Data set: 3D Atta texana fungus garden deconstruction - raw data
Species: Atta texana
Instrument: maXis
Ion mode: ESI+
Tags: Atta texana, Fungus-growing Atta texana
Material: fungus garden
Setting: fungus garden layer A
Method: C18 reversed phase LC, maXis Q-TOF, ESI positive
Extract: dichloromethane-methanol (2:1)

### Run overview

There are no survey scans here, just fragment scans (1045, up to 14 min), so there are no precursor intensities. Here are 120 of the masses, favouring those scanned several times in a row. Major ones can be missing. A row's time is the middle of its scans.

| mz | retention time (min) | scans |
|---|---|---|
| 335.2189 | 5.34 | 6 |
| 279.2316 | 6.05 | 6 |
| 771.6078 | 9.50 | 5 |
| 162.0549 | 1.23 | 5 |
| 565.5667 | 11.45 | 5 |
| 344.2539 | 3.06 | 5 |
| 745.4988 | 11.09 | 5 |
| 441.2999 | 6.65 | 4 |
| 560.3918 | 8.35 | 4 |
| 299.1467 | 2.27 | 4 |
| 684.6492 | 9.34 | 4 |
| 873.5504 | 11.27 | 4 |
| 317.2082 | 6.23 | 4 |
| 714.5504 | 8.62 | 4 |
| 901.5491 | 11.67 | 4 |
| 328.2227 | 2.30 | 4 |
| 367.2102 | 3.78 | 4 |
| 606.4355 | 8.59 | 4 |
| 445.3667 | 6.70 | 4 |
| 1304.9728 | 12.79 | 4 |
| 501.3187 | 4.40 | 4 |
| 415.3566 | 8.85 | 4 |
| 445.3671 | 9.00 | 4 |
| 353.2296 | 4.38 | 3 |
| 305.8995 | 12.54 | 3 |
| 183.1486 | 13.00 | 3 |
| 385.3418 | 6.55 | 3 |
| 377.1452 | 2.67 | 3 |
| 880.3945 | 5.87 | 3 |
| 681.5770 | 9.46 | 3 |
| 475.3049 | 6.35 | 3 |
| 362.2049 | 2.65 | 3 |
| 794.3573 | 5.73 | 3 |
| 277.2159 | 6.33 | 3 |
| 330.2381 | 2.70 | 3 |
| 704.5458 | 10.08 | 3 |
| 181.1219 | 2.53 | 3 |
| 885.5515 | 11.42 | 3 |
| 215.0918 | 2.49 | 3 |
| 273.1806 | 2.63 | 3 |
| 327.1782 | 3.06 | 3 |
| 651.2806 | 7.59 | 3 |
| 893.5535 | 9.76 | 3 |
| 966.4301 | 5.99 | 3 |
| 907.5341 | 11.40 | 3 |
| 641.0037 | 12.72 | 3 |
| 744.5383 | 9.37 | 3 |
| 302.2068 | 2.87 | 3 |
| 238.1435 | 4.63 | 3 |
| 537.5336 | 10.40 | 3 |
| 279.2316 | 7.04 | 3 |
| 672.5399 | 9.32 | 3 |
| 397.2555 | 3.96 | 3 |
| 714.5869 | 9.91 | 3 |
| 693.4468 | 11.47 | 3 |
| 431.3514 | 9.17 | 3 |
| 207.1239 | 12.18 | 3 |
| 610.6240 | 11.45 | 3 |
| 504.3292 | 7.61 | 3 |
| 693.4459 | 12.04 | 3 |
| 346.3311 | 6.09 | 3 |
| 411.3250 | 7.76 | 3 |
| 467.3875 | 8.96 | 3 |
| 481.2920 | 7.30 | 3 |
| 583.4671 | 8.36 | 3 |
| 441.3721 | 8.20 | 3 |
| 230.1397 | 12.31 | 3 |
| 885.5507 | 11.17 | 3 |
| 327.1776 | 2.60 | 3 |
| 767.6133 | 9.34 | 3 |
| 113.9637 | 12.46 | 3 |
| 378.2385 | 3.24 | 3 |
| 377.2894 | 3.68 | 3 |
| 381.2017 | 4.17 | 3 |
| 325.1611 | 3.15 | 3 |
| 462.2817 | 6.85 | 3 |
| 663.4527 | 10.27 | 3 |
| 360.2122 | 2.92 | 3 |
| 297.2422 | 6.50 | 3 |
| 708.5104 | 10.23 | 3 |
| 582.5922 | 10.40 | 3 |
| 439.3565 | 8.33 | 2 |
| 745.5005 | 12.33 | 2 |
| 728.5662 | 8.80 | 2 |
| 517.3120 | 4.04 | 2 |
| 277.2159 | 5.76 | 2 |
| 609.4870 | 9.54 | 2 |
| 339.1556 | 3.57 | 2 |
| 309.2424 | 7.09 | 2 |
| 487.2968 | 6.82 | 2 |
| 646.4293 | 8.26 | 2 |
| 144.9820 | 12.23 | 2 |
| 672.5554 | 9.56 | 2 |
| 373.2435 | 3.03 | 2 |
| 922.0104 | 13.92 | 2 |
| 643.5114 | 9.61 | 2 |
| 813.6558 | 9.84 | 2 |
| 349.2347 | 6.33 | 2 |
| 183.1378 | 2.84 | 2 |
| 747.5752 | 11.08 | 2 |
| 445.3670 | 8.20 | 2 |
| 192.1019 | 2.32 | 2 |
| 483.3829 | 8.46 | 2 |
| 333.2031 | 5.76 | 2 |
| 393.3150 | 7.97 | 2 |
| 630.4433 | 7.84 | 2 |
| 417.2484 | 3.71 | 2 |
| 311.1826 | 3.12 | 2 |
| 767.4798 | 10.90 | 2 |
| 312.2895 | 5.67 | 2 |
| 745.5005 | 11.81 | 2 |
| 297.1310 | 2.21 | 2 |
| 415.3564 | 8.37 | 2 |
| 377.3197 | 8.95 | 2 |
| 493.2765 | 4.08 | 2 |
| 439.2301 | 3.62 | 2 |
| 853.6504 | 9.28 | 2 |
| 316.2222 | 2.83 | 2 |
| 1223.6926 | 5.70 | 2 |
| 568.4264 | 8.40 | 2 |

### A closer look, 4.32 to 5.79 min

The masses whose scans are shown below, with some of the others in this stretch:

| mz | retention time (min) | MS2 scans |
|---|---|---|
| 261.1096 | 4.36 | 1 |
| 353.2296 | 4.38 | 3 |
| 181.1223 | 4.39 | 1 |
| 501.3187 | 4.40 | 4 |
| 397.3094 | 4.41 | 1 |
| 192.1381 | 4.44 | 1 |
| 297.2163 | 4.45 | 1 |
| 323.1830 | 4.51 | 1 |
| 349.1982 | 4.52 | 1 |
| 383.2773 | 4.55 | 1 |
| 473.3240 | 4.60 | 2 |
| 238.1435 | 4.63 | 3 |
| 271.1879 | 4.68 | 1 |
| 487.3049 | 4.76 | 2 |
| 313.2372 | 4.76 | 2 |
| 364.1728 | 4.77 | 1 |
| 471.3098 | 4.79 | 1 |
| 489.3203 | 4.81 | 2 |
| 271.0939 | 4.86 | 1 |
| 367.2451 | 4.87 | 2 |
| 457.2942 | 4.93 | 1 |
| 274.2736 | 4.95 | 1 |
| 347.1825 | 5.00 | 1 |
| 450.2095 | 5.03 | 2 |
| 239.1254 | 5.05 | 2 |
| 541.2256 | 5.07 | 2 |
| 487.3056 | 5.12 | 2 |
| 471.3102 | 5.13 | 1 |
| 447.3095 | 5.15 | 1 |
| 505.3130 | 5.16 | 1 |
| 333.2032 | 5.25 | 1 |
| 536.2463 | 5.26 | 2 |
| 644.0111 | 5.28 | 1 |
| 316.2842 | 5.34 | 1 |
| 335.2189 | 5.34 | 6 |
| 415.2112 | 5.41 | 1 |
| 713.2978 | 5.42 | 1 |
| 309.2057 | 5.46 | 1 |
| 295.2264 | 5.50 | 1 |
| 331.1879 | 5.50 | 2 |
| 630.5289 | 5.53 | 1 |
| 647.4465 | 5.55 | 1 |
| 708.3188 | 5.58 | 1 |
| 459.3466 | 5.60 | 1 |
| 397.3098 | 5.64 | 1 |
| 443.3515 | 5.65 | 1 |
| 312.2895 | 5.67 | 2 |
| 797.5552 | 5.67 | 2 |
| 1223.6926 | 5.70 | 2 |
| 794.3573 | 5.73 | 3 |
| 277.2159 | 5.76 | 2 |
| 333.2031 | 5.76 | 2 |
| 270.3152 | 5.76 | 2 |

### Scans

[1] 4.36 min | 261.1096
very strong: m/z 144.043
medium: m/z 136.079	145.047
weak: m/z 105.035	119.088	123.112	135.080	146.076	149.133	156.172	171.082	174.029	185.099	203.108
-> The ion is C13H18NaO4+. This ion alone may not settle the call.

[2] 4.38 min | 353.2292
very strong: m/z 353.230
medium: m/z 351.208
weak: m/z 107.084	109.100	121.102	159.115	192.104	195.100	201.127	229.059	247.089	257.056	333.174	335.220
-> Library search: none. No formula scored well. Neutral losses: H2O to 335.220. By mass alone: 121.102 C9H13+.

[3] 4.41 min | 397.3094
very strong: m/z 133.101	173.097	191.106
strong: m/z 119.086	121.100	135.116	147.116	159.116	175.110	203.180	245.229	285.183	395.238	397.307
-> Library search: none. Formula candidates: C27H41O2+, score 0.65. Under C27H41O2+: fragments: 203.180 C15H23+, 191.106 C12H15O2+, 173.097 C12H13O+, 159.116 C12H15+, 147.116 C11H15+, 135.116 C10H15+, 133.101 C10H13+, 119.086 C9H11+.

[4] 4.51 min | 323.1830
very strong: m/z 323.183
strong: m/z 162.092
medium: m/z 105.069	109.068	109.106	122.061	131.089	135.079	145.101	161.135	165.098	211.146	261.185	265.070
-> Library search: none. No formula scored well. By mass alone: 145.101 C11H13+, 105.069 C8H9+.

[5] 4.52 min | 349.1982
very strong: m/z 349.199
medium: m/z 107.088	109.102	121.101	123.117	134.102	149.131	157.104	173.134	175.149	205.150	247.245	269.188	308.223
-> Tentative composition C18H30NaO5+. The call may need more than this one scan.

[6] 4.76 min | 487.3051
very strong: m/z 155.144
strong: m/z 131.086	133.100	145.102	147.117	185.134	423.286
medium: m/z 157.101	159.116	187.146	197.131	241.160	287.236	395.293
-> The ion is C29H43O6+.
Fragment ions: 131.086 C10H11+; 133.100 C10H13+; 145.102 C11H13+; 147.117 C11H15+; 155.144 C10H19O+; 157.101 C12H13+; 159.116 C12H15+; 241.160 C17H21O+; 287.236 C20H31O+; 395.293 C27H39O2+ loss of C2H4O4

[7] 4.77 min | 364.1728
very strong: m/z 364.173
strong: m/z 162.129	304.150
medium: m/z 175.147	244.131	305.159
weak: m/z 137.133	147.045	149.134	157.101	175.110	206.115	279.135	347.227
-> Tentative composition C17H27NNaO6+.
Fragment ions: 137.133 C10H17+; 157.101 C12H13+; 175.147 C13H19+; 206.115 C10H17NNaO2+; 244.131 C13H19NNaO2+; 304.150 C15H23NNaO4+ loss of C2H4O2; 305.159 C15H24NNaO4+•; 364.173 precursor

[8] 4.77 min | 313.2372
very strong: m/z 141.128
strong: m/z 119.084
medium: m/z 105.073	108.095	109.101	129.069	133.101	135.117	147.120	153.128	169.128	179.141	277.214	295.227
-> The ion is C18H33O4+.

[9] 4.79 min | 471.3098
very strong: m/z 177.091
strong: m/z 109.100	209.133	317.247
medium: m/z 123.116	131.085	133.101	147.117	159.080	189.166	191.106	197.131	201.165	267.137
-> Tentative composition C29H43O5+.
Fragment ions: 123.116 C9H15+; 131.085 C10H11+; 133.101 C10H13+; 147.117 C11H15+; 159.080 C11H11O+; 177.091 C11H13O2+; 191.106 C12H15O2+; 209.133 C16H17+; 267.137 C18H19O2+; 317.247 C21H33O2+

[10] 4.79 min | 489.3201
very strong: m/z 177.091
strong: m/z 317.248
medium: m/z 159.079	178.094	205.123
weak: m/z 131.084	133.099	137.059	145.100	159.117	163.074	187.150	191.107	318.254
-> Tentative composition C29H45O6+. This scan alone may not settle the call.
Fragment ions: 137.059 C8H9O2+; 145.100 C11H13+; 159.079 C11H11O+; 159.117 C12H15+; 177.091 C11H13O2+; 191.107 C12H15O2+; 205.123 C13H17O2+; 317.248 C21H33O2+
Candidates for C29H44O6 [M+H]+, with the chance of each: CC(=O)OC1CC(=O)OC(C)(C)C2CCC3(C)C(CCC4C(C5(C)CCC(=O)O5)CCC43C)C12C, p=13%; something else, p=87%

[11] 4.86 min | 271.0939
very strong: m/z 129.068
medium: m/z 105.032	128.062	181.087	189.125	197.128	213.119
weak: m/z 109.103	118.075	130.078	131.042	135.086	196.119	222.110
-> Tentative composition C14H16NaO4+.
Fragment ions: 128.062 C10H8+•; 181.087 C10H13O3+ loss of C4H3NaO

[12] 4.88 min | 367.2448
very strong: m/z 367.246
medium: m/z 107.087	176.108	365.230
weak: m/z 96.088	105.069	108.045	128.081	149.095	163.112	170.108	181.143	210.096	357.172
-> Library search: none. No formula scored well. By mass alone: 163.112 C11H15O+, 128.081 C5H10N3O+, 108.045 C6H6NO+.

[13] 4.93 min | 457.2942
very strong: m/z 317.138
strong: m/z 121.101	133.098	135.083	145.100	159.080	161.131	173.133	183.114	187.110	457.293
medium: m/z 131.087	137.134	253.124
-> The ion is C28H41O5+.

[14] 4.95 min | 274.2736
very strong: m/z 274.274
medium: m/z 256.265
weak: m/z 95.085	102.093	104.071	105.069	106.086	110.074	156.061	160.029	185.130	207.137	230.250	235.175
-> Tentative composition C16H36NO2+.

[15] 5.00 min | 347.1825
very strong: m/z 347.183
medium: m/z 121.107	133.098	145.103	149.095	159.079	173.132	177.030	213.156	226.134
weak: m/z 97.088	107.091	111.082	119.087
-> Tentative composition C18H28NaO5+. This ion alone may not settle the call.

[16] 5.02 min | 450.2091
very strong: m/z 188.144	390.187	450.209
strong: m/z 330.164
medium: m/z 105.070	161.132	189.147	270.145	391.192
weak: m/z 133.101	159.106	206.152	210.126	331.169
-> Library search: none. No formula scored well. Neutral losses: C2H4O2 to 390.187, C6H12O6 to 270.145. By mass alone: 161.132 C12H17+, 133.101 C10H13+, 105.070 C8H9+.

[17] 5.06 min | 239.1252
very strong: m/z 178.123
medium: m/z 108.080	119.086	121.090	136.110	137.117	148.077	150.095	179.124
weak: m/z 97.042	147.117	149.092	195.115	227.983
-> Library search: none. No formula scored well. By mass alone: 149.092 C5H13N2O3+, 108.080 C7H10N+.

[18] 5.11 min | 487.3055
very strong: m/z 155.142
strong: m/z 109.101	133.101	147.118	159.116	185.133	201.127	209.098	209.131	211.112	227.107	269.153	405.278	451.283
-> Tentative composition C29H43O6+. This scan alone may not settle the call.
Fragment ions: 109.101 C8H13+; 133.101 C10H13+; 155.142 C10H19O+; 159.116 C12H15+; 185.133 C14H17+; 201.127 C14H17O+; 211.112 C15H15O+; 227.107 C15H15O2+; 269.153 C18H21O2+; 405.278 C28H37O2+; 451.283 C29H39O4+ loss of 2 H2O

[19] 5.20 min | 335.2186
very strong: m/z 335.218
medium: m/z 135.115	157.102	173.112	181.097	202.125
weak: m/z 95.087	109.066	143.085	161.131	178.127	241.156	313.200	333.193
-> Tentative composition C18H32NaO4+.

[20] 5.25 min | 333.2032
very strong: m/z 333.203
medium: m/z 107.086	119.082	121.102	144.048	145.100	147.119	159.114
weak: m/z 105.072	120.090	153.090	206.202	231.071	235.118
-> Tentative composition C18H30NaO4+. This scan alone may not settle the call.

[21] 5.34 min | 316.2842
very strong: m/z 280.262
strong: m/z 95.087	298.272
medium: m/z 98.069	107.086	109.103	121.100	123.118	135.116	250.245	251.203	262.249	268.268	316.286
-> The ion is C18H38NO3+.

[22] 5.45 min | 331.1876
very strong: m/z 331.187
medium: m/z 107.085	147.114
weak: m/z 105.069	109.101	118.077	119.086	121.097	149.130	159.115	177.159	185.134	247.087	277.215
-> Likely formula C18H28O4 ([M+Na]+, ion C18H28NaO4+).

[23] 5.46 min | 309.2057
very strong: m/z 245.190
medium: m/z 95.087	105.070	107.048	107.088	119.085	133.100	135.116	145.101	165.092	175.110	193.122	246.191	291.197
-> Comes out with scan 22, and together they fit one molecule, C18H28O4, as [M+Na]+ there and [M+H]+ here. So this ion is probably C18H29O4+.
Fragment ions: 105.070 C8H9+; 119.085 C9H11+; 133.100 C10H13+; 135.116 C10H15+; 145.101 C11H13+; 193.122 C12H17O2+; 245.190 C17H25O+ loss of CH2O2 + H2O

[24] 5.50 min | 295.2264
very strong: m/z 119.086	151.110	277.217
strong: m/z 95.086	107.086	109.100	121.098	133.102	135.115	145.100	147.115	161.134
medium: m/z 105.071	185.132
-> The ion is C18H31O3+. This scan alone may not settle the call.

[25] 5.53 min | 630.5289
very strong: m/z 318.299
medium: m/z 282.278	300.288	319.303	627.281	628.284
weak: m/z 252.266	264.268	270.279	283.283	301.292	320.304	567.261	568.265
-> Tentatively the lipid Cer 36:1;O6 (C36H71NO7, [M+H]+).
Fragment ions: 282.278 C18H36NO+; 300.288 C18H38NO2+; 318.299 C18H40NO3+

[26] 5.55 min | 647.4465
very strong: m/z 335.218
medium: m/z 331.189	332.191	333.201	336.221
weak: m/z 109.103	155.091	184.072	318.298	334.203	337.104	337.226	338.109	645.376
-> Tentative composition C36H64NaO8+.
Fragment ions: 335.218 C18H32NaO4+

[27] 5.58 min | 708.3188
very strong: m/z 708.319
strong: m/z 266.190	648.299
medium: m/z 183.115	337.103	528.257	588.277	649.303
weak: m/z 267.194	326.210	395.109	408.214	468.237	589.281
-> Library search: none. No formula scored well. Neutral losses: C2H4O2 to 648.299, C6H12O6 to 528.257.

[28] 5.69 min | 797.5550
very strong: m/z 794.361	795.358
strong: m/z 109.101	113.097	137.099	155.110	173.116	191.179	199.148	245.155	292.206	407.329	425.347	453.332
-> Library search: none. No formula scored well. By mass alone: 109.101 C8H13+.

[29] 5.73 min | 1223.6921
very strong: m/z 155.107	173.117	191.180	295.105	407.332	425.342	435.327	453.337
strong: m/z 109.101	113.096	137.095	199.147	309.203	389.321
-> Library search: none. No formula scored well. By mass alone: 173.117 C9H17O3+, 155.107 C9H15O2+, 109.101 C8H13+.

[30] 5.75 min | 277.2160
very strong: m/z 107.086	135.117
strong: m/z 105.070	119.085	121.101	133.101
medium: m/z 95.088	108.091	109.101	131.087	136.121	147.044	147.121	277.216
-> The ion is C18H29O2+.
Fragment ions: 105.070 C8H9+; 107.086 C8H11+; 109.101 C8H13+; 119.085 C9H11+; 121.101 C9H13+; 133.101 C10H13+; 135.117 C10H15+; 277.216 precursor

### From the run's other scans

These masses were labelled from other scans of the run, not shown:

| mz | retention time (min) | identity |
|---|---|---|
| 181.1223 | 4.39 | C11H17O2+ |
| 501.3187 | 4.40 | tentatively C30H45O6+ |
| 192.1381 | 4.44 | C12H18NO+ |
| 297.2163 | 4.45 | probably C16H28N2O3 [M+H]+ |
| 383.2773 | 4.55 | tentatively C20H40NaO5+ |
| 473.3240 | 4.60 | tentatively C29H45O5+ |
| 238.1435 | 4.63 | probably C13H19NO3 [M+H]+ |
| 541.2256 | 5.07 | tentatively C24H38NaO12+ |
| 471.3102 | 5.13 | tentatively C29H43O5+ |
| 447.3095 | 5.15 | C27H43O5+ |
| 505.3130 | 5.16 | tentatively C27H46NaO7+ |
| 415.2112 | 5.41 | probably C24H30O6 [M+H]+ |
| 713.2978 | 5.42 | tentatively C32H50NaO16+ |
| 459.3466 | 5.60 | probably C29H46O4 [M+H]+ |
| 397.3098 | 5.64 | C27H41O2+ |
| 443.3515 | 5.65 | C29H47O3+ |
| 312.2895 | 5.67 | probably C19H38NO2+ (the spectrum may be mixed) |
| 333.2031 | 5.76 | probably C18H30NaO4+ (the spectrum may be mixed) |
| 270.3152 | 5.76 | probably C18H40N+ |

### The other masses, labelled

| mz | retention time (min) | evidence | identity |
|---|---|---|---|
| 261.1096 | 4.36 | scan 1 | probably C13H18NaO4+ |
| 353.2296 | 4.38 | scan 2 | unknown |
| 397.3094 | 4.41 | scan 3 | unknown |
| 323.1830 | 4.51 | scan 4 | unknown |
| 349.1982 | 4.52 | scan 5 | tentatively C18H30NaO5+ |
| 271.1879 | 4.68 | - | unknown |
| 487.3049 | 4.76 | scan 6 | C29H43O6+ |
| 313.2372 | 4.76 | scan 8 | probably C18H33O4+ |
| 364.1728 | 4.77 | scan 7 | tentatively C17H27NNaO6+ |
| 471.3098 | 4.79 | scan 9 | tentatively C29H43O5+ |
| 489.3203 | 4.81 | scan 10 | tentatively C29H45O6+ |
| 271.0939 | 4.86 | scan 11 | tentatively C14H16NaO4+ |
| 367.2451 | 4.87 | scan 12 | unknown |
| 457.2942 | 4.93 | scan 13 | probably C28H41O5+ |
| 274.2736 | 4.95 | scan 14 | tentatively C16H36NO2+ |
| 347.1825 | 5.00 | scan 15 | tentatively C18H28NaO5+ |
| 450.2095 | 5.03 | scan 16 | unknown |
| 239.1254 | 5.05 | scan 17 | unknown |
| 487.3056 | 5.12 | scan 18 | tentatively C29H43O6+ |
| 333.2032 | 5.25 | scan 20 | tentatively C18H30NaO4+ |
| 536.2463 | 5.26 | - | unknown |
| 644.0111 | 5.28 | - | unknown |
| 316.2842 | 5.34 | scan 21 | probably C18H38NO3+ |
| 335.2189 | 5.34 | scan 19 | tentatively C18H32NaO4+ |
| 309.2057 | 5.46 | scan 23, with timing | probably [M+H]+ of the molecule that gives 331.1879 (C18H28O4) |
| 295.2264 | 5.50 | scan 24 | probably C18H31O3+ |
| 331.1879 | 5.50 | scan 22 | probably C18H28O4 [M+Na]+ |
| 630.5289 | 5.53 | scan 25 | tentatively Cer 36:1;O6, C36H71NO7 [M+H]+ |
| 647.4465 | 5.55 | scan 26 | tentatively C36H64NaO8+ |
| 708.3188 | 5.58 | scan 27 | unknown |
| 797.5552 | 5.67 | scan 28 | unknown |
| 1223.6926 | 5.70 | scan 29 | unknown |
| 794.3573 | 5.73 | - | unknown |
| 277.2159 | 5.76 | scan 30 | C18H29O2+ |

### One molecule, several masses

- At 5.50 min, 2 masses probably come from one molecule, C18H28O4: 331.1879 [M+Na]+ and 309.2057 [M+H]+.